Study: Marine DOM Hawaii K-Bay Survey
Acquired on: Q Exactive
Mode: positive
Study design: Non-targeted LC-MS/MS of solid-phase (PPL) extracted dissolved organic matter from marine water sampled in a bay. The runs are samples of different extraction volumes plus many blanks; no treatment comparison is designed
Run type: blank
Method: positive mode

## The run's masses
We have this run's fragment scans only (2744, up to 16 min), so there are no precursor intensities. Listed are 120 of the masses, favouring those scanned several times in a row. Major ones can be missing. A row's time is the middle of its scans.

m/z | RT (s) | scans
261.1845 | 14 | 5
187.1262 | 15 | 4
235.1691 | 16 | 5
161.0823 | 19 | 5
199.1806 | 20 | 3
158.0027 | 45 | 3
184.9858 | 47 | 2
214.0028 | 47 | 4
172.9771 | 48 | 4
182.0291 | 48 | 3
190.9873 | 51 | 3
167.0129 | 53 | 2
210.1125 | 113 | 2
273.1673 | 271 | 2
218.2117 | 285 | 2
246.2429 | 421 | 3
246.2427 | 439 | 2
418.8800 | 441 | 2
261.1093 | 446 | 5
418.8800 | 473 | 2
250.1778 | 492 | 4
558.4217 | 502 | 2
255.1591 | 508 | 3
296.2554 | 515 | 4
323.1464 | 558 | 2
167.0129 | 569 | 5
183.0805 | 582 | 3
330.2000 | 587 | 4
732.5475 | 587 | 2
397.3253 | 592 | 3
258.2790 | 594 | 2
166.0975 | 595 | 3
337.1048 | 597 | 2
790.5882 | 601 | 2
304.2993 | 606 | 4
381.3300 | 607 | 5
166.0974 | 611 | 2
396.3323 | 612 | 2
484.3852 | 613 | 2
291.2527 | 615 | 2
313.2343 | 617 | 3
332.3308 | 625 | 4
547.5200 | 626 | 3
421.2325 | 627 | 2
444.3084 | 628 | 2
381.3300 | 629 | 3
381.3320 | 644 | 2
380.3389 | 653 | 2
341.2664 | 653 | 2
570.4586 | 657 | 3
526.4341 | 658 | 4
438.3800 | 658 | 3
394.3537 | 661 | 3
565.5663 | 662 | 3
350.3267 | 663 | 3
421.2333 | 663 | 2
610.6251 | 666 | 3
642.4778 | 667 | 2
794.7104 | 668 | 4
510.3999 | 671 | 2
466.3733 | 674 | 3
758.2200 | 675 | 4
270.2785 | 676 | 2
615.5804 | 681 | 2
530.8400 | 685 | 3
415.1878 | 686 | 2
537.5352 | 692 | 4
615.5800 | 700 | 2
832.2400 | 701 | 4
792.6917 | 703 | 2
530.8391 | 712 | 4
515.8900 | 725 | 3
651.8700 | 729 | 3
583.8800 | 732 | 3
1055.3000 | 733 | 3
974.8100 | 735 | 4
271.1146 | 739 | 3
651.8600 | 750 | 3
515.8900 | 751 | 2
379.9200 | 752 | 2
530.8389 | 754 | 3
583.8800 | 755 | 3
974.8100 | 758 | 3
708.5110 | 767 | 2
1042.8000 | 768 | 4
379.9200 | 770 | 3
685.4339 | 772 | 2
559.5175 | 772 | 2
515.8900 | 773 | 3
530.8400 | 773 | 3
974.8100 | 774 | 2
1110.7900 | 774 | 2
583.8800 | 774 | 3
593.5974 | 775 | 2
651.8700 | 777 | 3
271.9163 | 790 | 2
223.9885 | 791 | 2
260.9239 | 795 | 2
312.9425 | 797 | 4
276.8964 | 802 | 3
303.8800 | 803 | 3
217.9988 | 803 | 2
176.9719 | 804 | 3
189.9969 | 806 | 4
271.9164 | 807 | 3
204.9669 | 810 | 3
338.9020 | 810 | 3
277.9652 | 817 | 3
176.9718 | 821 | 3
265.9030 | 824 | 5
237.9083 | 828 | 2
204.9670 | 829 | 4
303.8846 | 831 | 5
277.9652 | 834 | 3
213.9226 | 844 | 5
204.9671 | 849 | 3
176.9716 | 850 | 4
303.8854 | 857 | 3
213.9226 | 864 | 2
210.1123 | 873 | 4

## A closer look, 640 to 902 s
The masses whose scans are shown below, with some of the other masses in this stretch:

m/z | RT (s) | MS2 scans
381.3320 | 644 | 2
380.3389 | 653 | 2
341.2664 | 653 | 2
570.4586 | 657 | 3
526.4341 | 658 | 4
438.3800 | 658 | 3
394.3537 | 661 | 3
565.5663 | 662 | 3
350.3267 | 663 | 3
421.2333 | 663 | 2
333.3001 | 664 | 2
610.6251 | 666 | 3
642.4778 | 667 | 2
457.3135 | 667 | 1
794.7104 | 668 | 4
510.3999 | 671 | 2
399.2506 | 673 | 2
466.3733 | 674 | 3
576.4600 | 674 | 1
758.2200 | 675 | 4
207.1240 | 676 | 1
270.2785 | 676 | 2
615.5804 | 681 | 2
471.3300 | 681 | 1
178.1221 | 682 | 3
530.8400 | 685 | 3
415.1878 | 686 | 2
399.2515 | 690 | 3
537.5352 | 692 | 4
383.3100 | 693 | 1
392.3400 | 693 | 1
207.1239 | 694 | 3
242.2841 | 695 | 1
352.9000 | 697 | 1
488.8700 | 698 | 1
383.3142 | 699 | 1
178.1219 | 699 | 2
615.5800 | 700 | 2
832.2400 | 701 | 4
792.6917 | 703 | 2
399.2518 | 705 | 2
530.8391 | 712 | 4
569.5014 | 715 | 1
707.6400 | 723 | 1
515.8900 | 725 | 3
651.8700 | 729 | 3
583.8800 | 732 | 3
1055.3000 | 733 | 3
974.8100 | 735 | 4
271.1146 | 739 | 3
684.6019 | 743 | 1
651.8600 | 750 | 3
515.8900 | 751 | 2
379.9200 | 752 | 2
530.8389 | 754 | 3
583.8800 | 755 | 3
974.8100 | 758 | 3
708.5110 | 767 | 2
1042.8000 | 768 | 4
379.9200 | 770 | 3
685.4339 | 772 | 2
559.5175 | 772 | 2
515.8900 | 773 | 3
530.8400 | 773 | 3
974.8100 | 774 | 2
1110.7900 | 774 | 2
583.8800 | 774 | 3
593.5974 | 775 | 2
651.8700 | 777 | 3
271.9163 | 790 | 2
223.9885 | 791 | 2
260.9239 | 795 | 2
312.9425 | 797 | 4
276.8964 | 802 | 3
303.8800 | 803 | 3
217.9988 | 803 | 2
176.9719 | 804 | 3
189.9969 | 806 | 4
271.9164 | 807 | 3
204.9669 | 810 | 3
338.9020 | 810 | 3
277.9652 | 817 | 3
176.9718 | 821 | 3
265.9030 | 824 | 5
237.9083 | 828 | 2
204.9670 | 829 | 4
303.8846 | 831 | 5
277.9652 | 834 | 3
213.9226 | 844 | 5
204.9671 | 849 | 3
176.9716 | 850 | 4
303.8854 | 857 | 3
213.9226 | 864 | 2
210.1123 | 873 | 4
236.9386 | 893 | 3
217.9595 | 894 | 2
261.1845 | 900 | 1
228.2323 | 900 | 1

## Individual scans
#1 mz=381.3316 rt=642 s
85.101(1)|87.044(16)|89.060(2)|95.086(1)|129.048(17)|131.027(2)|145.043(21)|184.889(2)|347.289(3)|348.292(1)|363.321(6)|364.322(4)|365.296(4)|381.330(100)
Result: Precursor loses H2O to 363.321. Formula: undetermined. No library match.

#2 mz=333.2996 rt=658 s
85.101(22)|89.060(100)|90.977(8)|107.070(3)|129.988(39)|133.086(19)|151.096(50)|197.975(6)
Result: Tentatively 2-[2-(2-tridecoxyethoxy)ethoxy]ethanol, CCCCCCCCCCCCCOCCOCCOCCO or a related isomer (C19H40O4, [M+H]+).
Peak formulas, by exact mass: m/z 85.101 C6H13+; m/z 151.096 C6H15O4+

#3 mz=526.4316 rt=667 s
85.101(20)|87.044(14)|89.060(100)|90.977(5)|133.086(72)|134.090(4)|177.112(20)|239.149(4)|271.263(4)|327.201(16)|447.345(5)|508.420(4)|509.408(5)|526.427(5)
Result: C27H60NO8+; most likely C27H56O8 as [M+NH4]+. No structure assigned.
Peak formulas, by exact mass: m/z 85.101 C6H13+; m/z 87.044 C4H7O2+; m/z 327.201 C14H31O8+; m/z 509.408 C27H57O8+ (loss of NH3); m/z 526.427 C27H60NO8+ precursor
Structure candidates for C27H56O8 [M+NH4]+, most likely first: CCCCCCCCCCCCCOCCOCCOCCOCCOCCOCCOCCO 0.19; CCCCCCCCCCCC(C)OCCOCCOCCOCCOCCOCCOCCO (in silico) 0.10; other 0.71

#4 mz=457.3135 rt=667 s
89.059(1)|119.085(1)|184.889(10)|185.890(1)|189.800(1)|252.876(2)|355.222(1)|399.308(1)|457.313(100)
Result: Ion formula C23H46NaO7+; adduct and structure open. This ion alone may not settle the call.

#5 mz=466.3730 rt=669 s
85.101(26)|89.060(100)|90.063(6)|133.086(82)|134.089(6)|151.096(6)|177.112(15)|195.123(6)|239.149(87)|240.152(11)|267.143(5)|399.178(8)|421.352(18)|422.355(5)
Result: C24H52NO7+; most likely C24H48O7 as [M+NH4]+. No structure assigned.
Peak formulas, by exact mass: m/z 85.101 C6H13+; m/z 151.096 C6H15O4+; m/z 195.123 C8H19O5+; m/z 239.149 C10H23O6+; m/z 267.143 C11H23O7+; m/z 421.352 C23H49O6+ (loss of CH3NO)

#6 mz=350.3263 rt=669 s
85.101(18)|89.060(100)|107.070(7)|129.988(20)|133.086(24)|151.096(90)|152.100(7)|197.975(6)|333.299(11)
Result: Comes out with scan 2, and together they fit one molecule, C19H40O4, as [M+H]+ there and [M+NH4]+ here. That would make the ion C19H44NO4+.
Peak formulas, by exact mass: m/z 85.101 C6H13+; m/z 107.070 C4H11O3+; m/z 151.096 C6H15O4+; m/z 333.299 C19H41O4+ (loss of NH3)
Structure candidates for C19H40O4 [M+NH4]+, most likely first: 2-[2-(2-tridecoxyethoxy)ethoxy]ethanol, CCCCCCCCCCCCCOCCOCCOCCO 0.50; 2-[2-(2-tridecan-2-yloxyethoxy)ethoxy]ethanol, CCCCCCCCCCCC(C)OCCOCCOCCO 0.09; other 0.41

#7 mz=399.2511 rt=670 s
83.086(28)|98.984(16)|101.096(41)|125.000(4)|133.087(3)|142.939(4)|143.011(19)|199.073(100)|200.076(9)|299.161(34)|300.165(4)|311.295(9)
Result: [M+H]+ of C18H39O7P. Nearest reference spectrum Tri(butoxyethyl)phosphate, CCCCOCCOP(=O)(OCCOCCCC)OCCOCCCC; the fit is partial, so an isomer is as likely.
Peak formulas, by exact mass: m/z 83.086 C6H11+; m/z 98.984 H4O4P+; m/z 101.096 C6H13O+; m/z 125.000 C2H6O4P+; m/z 143.011 C2H8O5P+; m/z 199.073 C6H16O5P+; m/z 299.161 C12H28O6P+

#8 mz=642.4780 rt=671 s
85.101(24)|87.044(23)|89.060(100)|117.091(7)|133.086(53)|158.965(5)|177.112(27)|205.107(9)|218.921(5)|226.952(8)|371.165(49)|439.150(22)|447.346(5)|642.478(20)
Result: C32H68NO11+; most likely C32H64O11 as [M+NH4]+. No structure assigned.
Peak formulas, by exact mass: m/z 85.101 C6H13+; m/z 87.044 C4H7O2+; m/z 89.060 C4H9O2+; m/z 117.091 C6H13O2+; m/z 133.086 C6H13O3+; m/z 177.112 C8H17O4+; m/z 205.107 C9H17O5+; m/z 642.478 C32H68NO11+ precursor

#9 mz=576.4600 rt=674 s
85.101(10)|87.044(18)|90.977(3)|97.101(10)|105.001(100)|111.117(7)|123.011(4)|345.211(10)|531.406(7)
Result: Formula: undetermined. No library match.

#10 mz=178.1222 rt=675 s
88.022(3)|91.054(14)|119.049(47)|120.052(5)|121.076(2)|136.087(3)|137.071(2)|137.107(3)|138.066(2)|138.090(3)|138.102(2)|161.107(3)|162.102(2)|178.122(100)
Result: Ion formula C11H16NO+; adduct and structure open.
Peak formulas, by exact mass: m/z 91.054 C7H7+ (loss of C4H9NO); m/z 119.049 C8H7O+ (loss of C3H9N); m/z 138.090 C8H12NO+ (loss of C3H4); m/z 178.122 C11H16NO+ precursor

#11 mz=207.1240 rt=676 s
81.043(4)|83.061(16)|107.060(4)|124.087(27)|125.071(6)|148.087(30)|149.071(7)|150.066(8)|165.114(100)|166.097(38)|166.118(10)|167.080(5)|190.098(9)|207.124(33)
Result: Ion formula C10H15N4O+; adduct and structure open.
Peak formulas, by exact mass: m/z 83.061 C4H7N2+; m/z 107.060 C6H7N2+; m/z 124.087 C6H10N3+ (loss of C4H5NO); m/z 125.071 C6H9N2O+ (loss of C4H6N2); m/z 148.087 C8H10N3+ (loss of C2H5NO); m/z 149.071 C8H9N2O+ (loss of C2H6N2); m/z 150.066 C7H8N3O+ (loss of C3H7N); m/z 165.114 C8H13N4+ (loss of C2H2O); m/z 166.097 C8H12N3O+ (loss of C2H3N); m/z 190.098 C10H12N3O+ (loss of NH3); m/z 207.124 C10H15N4O+ precursor

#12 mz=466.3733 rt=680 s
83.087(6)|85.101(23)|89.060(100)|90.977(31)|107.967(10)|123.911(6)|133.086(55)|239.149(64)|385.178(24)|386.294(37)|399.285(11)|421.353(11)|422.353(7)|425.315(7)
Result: C24H52NO7+; most likely C24H48O7 as [M+NH4]+. No structure assigned.
Peak formulas, by exact mass: m/z 85.101 C6H13+; m/z 239.149 C10H23O6+; m/z 421.353 C23H49O6+ (loss of CH3NO)

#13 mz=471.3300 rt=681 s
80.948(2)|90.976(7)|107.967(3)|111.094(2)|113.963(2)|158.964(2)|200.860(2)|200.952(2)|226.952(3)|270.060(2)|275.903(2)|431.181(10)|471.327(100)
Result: Ion formula C24H48NaO7+; adduct and structure open. This ion alone may not settle the call.

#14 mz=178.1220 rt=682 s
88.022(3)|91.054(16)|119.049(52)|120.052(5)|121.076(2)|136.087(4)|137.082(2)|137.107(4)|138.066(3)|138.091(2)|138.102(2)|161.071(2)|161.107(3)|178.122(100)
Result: Ion formula C11H16NO+; adduct and structure open.
Peak formulas, by exact mass: m/z 91.054 C7H7+ (loss of C4H9NO); m/z 119.049 C8H7O+ (loss of C3H9N); m/z 138.091 C8H12NO+ (loss of C3H4); m/z 178.122 C11H16NO+ precursor

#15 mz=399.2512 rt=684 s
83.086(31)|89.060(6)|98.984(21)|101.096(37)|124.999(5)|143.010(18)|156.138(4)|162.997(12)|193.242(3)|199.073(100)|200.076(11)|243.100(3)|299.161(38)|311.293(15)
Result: Tentative: Tri(butoxyethyl)phosphate (C18H39O7P, [M+H]+), CCCCOCCOP(=O)(OCCOCCCC)OCCOCCCC, or a close isomer.
Peak formulas, by exact mass: m/z 83.086 C6H11+; m/z 98.984 H4O4P+; m/z 101.096 C6H13O+; m/z 124.999 C2H6O4P+; m/z 143.010 C2H8O5P+; m/z 199.073 C6H16O5P+; m/z 243.100 C8H20O6P+; m/z 299.161 C12H28O6P+

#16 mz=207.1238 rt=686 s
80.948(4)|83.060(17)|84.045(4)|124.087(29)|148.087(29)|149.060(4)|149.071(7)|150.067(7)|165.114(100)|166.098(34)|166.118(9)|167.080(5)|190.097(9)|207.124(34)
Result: Ion formula C10H15N4O+; adduct and structure open.
Peak formulas, by exact mass: m/z 83.060 C4H7N2+; m/z 84.045 C4H6NO+; m/z 124.087 C6H10N3+ (loss of C4H5NO); m/z 148.087 C8H10N3+ (loss of C2H5NO); m/z 149.071 C8H9N2O+ (loss of C2H6N2); m/z 150.067 C7H8N3O+ (loss of C3H7N); m/z 165.114 C8H13N4+ (loss of C2H2O); m/z 166.098 C8H12N3O+ (loss of C2H3N); m/z 190.097 C10H12N3O+ (loss of NH3); m/z 207.124 C10H15N4O+ precursor

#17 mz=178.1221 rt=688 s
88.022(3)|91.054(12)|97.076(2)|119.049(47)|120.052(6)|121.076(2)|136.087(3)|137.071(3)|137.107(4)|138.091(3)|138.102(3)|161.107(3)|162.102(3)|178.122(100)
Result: Ion formula C11H16NO+; adduct and structure open.
Peak formulas, by exact mass: m/z 91.054 C7H7+ (loss of C4H9NO); m/z 119.049 C8H7O+ (loss of C3H9N); m/z 138.091 C8H12NO+ (loss of C3H4); m/z 178.122 C11H16NO+ precursor

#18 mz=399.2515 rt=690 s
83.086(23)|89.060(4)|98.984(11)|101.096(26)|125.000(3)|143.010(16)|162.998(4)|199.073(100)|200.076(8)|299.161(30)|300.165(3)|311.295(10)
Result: C18H39O7P, [M+H]+: Tri(butoxyethyl)phosphate or an isomer (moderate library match). CCCCOCCOP(=O)(OCCOCCCC)OCCOCCCC.
Peak formulas, by exact mass: m/z 83.086 C6H11+; m/z 98.984 H4O4P+; m/z 101.096 C6H13O+; m/z 125.000 C2H6O4P+; m/z 143.010 C2H8O5P+; m/z 199.073 C6H16O5P+; m/z 299.161 C12H28O6P+

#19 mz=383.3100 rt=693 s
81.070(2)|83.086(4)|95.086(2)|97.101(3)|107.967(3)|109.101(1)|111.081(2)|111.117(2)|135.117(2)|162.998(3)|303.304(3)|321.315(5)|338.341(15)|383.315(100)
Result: Formula: undetermined. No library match.

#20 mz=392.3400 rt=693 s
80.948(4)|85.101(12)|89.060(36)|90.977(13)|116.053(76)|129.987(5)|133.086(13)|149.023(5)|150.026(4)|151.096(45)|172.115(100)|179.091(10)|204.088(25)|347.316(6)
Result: Formula: undetermined. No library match.

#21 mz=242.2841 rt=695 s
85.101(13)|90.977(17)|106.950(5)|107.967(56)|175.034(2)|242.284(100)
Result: Ion formula C16H36N+; adduct and structure open.

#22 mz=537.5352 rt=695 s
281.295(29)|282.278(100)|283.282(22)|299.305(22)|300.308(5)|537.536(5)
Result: Tentatively N-[2-(hexadecanoylamino)ethyl]hexadecanamide, CCCCCCCCCCCCCCCC(=O)NCCNC(=O)CCCCCCCCCCCCCCC or a related isomer (C34H68N2O2, [M+H]+). Likely class: Fatty Acyls.
Peak formulas, by exact mass: m/z 281.295 C18H37N2+; m/z 282.278 C18H36NO+; m/z 299.305 C18H39N2O+; m/z 537.536 C34H69N2O2+ precursor

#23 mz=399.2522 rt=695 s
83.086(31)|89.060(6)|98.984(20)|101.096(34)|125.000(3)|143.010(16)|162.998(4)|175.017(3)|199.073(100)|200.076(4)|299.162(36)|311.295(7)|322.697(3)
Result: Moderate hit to Tri(butoxyethyl)phosphate, CCCCOCCOP(=O)(OCCOCCCC)OCCOCCCC; C18H39O7P as [M+H]+. The formula is firmer than the structure.
Peak formulas, by exact mass: m/z 83.086 C6H11+; m/z 98.984 H4O4P+; m/z 101.096 C6H13O+; m/z 125.000 C2H6O4P+; m/z 143.010 C2H8O5P+; m/z 199.073 C6H16O5P+; m/z 299.162 C12H28O6P+

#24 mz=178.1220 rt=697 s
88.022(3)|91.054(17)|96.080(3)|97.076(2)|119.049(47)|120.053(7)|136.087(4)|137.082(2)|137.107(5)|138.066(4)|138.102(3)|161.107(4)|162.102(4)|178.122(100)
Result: Ion formula C11H16NO+; adduct and structure open.
Peak formulas, by exact mass: m/z 91.054 C7H7+ (loss of C4H9NO); m/z 96.080 C6H10N+ (loss of C5H6O); m/z 119.049 C8H7O+ (loss of C3H9N); m/z 178.122 C11H16NO+ precursor

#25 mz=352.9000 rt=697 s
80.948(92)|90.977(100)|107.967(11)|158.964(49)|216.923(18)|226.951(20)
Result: Likely inorganic or metal-containing ion.

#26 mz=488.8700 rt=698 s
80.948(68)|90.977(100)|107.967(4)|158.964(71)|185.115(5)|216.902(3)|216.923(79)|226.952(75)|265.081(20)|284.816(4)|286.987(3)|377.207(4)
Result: Likely inorganic or metal-containing ion.

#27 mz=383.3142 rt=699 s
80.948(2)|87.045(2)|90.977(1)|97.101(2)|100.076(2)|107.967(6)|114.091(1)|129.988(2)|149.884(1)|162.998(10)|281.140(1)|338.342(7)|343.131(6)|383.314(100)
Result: Best ion formula, uncertain: C21H44NaO4+. This ion alone may not settle the call.

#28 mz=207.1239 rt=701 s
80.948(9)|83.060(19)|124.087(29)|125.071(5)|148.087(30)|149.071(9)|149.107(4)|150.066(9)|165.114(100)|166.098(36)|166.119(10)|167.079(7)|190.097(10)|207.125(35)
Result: Ion formula C10H15N4O+; adduct and structure open.
Peak formulas, by exact mass: m/z 83.060 C4H7N2+; m/z 124.087 C6H10N3+ (loss of C4H5NO); m/z 125.071 C6H9N2O+ (loss of C4H6N2); m/z 148.087 C8H10N3+ (loss of C2H5NO); m/z 149.071 C8H9N2O+ (loss of C2H6N2); m/z 150.066 C7H8N3O+ (loss of C3H7N); m/z 165.114 C8H13N4+ (loss of C2H2O); m/z 166.098 C8H12N3O+ (loss of C2H3N); m/z 190.097 C10H12N3O+ (loss of NH3); m/z 207.125 C10H15N4O+ precursor

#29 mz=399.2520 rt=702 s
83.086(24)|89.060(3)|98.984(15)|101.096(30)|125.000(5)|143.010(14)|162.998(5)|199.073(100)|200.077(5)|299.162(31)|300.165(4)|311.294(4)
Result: Level 3: C18H39O7P | [M+H]+ | Tri(butoxyethyl)phosphate or isomer | CCCCOCCOP(=O)(OCCOCCCC)OCCOCCCC.
Peak formulas, by exact mass: m/z 83.086 C6H11+; m/z 98.984 H4O4P+; m/z 101.096 C6H13O+; m/z 125.000 C2H6O4P+; m/z 143.010 C2H8O5P+; m/z 199.073 C6H16O5P+; m/z 299.162 C12H28O6P+

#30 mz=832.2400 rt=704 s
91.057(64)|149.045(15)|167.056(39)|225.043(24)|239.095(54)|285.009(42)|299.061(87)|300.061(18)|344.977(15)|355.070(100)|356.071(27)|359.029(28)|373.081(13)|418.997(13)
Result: Likely siloxane background ion.

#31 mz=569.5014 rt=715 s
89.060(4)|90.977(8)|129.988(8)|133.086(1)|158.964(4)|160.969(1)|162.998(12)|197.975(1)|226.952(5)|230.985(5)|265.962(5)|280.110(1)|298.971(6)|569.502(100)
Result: Likely inorganic or metal-containing ion.

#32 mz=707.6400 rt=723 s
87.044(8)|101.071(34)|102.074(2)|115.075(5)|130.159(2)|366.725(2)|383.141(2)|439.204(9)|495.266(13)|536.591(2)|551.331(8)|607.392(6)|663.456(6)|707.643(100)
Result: Formula: undetermined. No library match.

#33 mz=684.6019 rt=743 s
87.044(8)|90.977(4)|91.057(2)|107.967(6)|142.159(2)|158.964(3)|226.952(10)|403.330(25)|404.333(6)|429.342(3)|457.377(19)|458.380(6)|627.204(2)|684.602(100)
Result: Formula: undetermined. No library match.

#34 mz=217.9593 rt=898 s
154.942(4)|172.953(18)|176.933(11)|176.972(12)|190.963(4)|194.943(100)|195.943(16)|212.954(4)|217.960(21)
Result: Likely inorganic or metal-containing ion.

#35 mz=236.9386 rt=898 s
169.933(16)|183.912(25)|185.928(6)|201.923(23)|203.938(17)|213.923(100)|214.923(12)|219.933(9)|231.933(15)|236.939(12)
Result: Likely inorganic or metal-containing ion.

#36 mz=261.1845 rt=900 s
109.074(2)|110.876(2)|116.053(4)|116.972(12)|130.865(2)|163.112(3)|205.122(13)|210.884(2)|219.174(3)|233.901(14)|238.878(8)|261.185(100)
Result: Best ion formula, uncertain: C17H25O2+. A better scan would help confirm this.

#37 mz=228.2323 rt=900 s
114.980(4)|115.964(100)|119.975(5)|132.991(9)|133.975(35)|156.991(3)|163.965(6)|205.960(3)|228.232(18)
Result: Best ion formula, uncertain: C14H30NO+. This spectrum alone may not be enough to confirm it. Much of the strong signal is not assigned to this ion.

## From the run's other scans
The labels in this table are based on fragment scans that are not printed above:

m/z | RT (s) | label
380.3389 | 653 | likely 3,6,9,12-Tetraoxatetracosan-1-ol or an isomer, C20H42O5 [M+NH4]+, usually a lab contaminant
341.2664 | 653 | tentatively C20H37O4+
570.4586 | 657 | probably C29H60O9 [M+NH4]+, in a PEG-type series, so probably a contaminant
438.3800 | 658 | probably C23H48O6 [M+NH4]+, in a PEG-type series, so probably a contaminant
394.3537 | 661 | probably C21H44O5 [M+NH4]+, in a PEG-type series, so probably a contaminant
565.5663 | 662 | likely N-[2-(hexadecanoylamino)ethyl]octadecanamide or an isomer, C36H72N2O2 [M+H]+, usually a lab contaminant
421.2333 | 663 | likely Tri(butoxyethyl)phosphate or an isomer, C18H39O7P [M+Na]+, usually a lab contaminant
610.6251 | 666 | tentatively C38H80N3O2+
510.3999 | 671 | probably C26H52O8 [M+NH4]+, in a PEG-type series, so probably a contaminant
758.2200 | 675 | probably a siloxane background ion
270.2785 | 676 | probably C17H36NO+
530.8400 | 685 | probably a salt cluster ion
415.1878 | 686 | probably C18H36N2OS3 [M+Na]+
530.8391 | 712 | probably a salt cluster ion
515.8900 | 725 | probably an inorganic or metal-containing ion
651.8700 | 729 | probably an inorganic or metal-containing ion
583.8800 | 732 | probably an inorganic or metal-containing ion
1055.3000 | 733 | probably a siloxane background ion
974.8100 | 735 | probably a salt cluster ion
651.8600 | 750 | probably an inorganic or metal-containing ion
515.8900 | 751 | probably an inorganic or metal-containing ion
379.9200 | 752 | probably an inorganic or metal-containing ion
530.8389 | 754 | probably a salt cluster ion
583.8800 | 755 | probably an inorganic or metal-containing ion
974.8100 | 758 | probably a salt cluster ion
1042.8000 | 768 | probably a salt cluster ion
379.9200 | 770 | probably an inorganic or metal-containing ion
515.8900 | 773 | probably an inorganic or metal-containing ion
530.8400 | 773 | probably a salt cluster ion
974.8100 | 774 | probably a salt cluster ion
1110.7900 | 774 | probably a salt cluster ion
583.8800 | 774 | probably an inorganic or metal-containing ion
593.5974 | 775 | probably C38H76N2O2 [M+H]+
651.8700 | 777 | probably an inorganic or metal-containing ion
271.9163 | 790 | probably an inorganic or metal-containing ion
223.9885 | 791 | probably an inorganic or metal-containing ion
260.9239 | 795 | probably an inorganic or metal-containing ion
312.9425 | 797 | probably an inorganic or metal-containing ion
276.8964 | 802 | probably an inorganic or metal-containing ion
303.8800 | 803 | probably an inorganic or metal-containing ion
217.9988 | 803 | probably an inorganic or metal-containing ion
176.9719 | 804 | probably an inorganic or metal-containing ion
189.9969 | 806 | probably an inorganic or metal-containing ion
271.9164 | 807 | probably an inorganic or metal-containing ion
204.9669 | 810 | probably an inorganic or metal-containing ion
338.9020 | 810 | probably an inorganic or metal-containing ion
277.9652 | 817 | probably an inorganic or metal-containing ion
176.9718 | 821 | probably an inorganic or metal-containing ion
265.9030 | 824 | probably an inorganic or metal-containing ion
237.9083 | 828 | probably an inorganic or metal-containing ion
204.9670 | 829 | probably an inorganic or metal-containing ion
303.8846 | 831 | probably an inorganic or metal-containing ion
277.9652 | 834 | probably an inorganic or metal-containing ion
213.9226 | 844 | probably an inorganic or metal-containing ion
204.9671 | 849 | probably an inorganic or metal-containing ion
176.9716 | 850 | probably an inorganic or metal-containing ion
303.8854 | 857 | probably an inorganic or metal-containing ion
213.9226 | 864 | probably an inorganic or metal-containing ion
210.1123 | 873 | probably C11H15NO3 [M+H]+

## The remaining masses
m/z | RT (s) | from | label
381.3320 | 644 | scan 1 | unknown
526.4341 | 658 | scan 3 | probably C27H56O8 [M+NH4]+, in a PEG-type series, so probably a contaminant
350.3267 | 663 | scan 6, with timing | probably [M+NH4]+ of the molecule that gives 333.3001 (tentatively 2-[2-(2-tridecoxyethoxy)ethoxy]ethanol or an isomer), usually a lab contaminant
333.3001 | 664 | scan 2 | tentatively 2-[2-(2-tridecoxyethoxy)ethoxy]ethanol or an isomer, C19H40O4 [M+H]+, usually a lab contaminant
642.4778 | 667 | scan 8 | probably C32H64O11 [M+NH4]+, in a PEG-type series, so probably a contaminant
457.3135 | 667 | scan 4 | probably C23H46NaO7+
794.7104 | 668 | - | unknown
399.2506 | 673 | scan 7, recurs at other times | tentatively Tri(butoxyethyl)phosphate or an isomer, C18H39O7P [M+H]+, usually a lab contaminant (perhaps background, or a peak's tail)
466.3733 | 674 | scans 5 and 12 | probably C24H48O7 [M+NH4]+, in a PEG-type series, so probably a contaminant
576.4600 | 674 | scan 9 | unknown
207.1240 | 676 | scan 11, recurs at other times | C10H15N4O+ (perhaps background, or a peak's tail)
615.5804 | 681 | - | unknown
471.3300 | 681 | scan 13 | probably C24H48NaO7+
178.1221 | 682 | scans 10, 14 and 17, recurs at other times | C11H16NO+ (perhaps background, or a peak's tail)
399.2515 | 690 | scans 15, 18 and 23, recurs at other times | tentatively Tri(butoxyethyl)phosphate or an isomer, C18H39O7P [M+H]+, usually a lab contaminant (perhaps background, or a peak's tail)
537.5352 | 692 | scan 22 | tentatively N-[2-(hexadecanoylamino)ethyl]hexadecanamide or an isomer, C34H68N2O2 [M+H]+, usually a lab contaminant
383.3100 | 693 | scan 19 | unknown
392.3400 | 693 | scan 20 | unknown
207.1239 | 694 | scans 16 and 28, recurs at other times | C10H15N4O+ (perhaps background, or a peak's tail)
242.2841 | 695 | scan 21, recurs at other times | probably C16H36N+ (perhaps background, or a peak's tail)
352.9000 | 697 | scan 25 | probably an inorganic or metal-containing ion
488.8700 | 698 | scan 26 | probably an inorganic or metal-containing ion
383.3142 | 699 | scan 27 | tentatively C21H44NaO4+
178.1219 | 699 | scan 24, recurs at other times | C11H16NO+ (perhaps background, or a peak's tail)
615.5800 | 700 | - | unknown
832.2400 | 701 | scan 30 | probably a siloxane background ion
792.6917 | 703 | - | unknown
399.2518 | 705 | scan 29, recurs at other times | tentatively Tri(butoxyethyl)phosphate or an isomer, C18H39O7P [M+H]+, usually a lab contaminant (perhaps background, or a peak's tail)
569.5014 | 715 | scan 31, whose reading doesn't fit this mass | unknown
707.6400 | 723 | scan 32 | unknown
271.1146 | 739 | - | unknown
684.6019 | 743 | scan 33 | unknown
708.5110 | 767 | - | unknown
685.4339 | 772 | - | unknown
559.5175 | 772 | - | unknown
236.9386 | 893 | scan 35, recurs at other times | probably an inorganic or metal-containing ion (perhaps background, or a peak's tail)
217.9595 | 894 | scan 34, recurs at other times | probably an inorganic or metal-containing ion (perhaps background, or a peak's tail)
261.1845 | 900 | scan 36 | tentatively C17H25O2+
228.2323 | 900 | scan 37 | tentatively C14H30NO+ (the spectrum may be mixed)

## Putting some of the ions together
- At 664 s, 2 masses probably come from one molecule, tentatively 2-[2-(2-tridecoxyethoxy)ethoxy]ethanol or an isomer (C19H40O4), usually a lab contaminant: 333.3001 [M+H]+ and 350.3267 [M+NH4]+.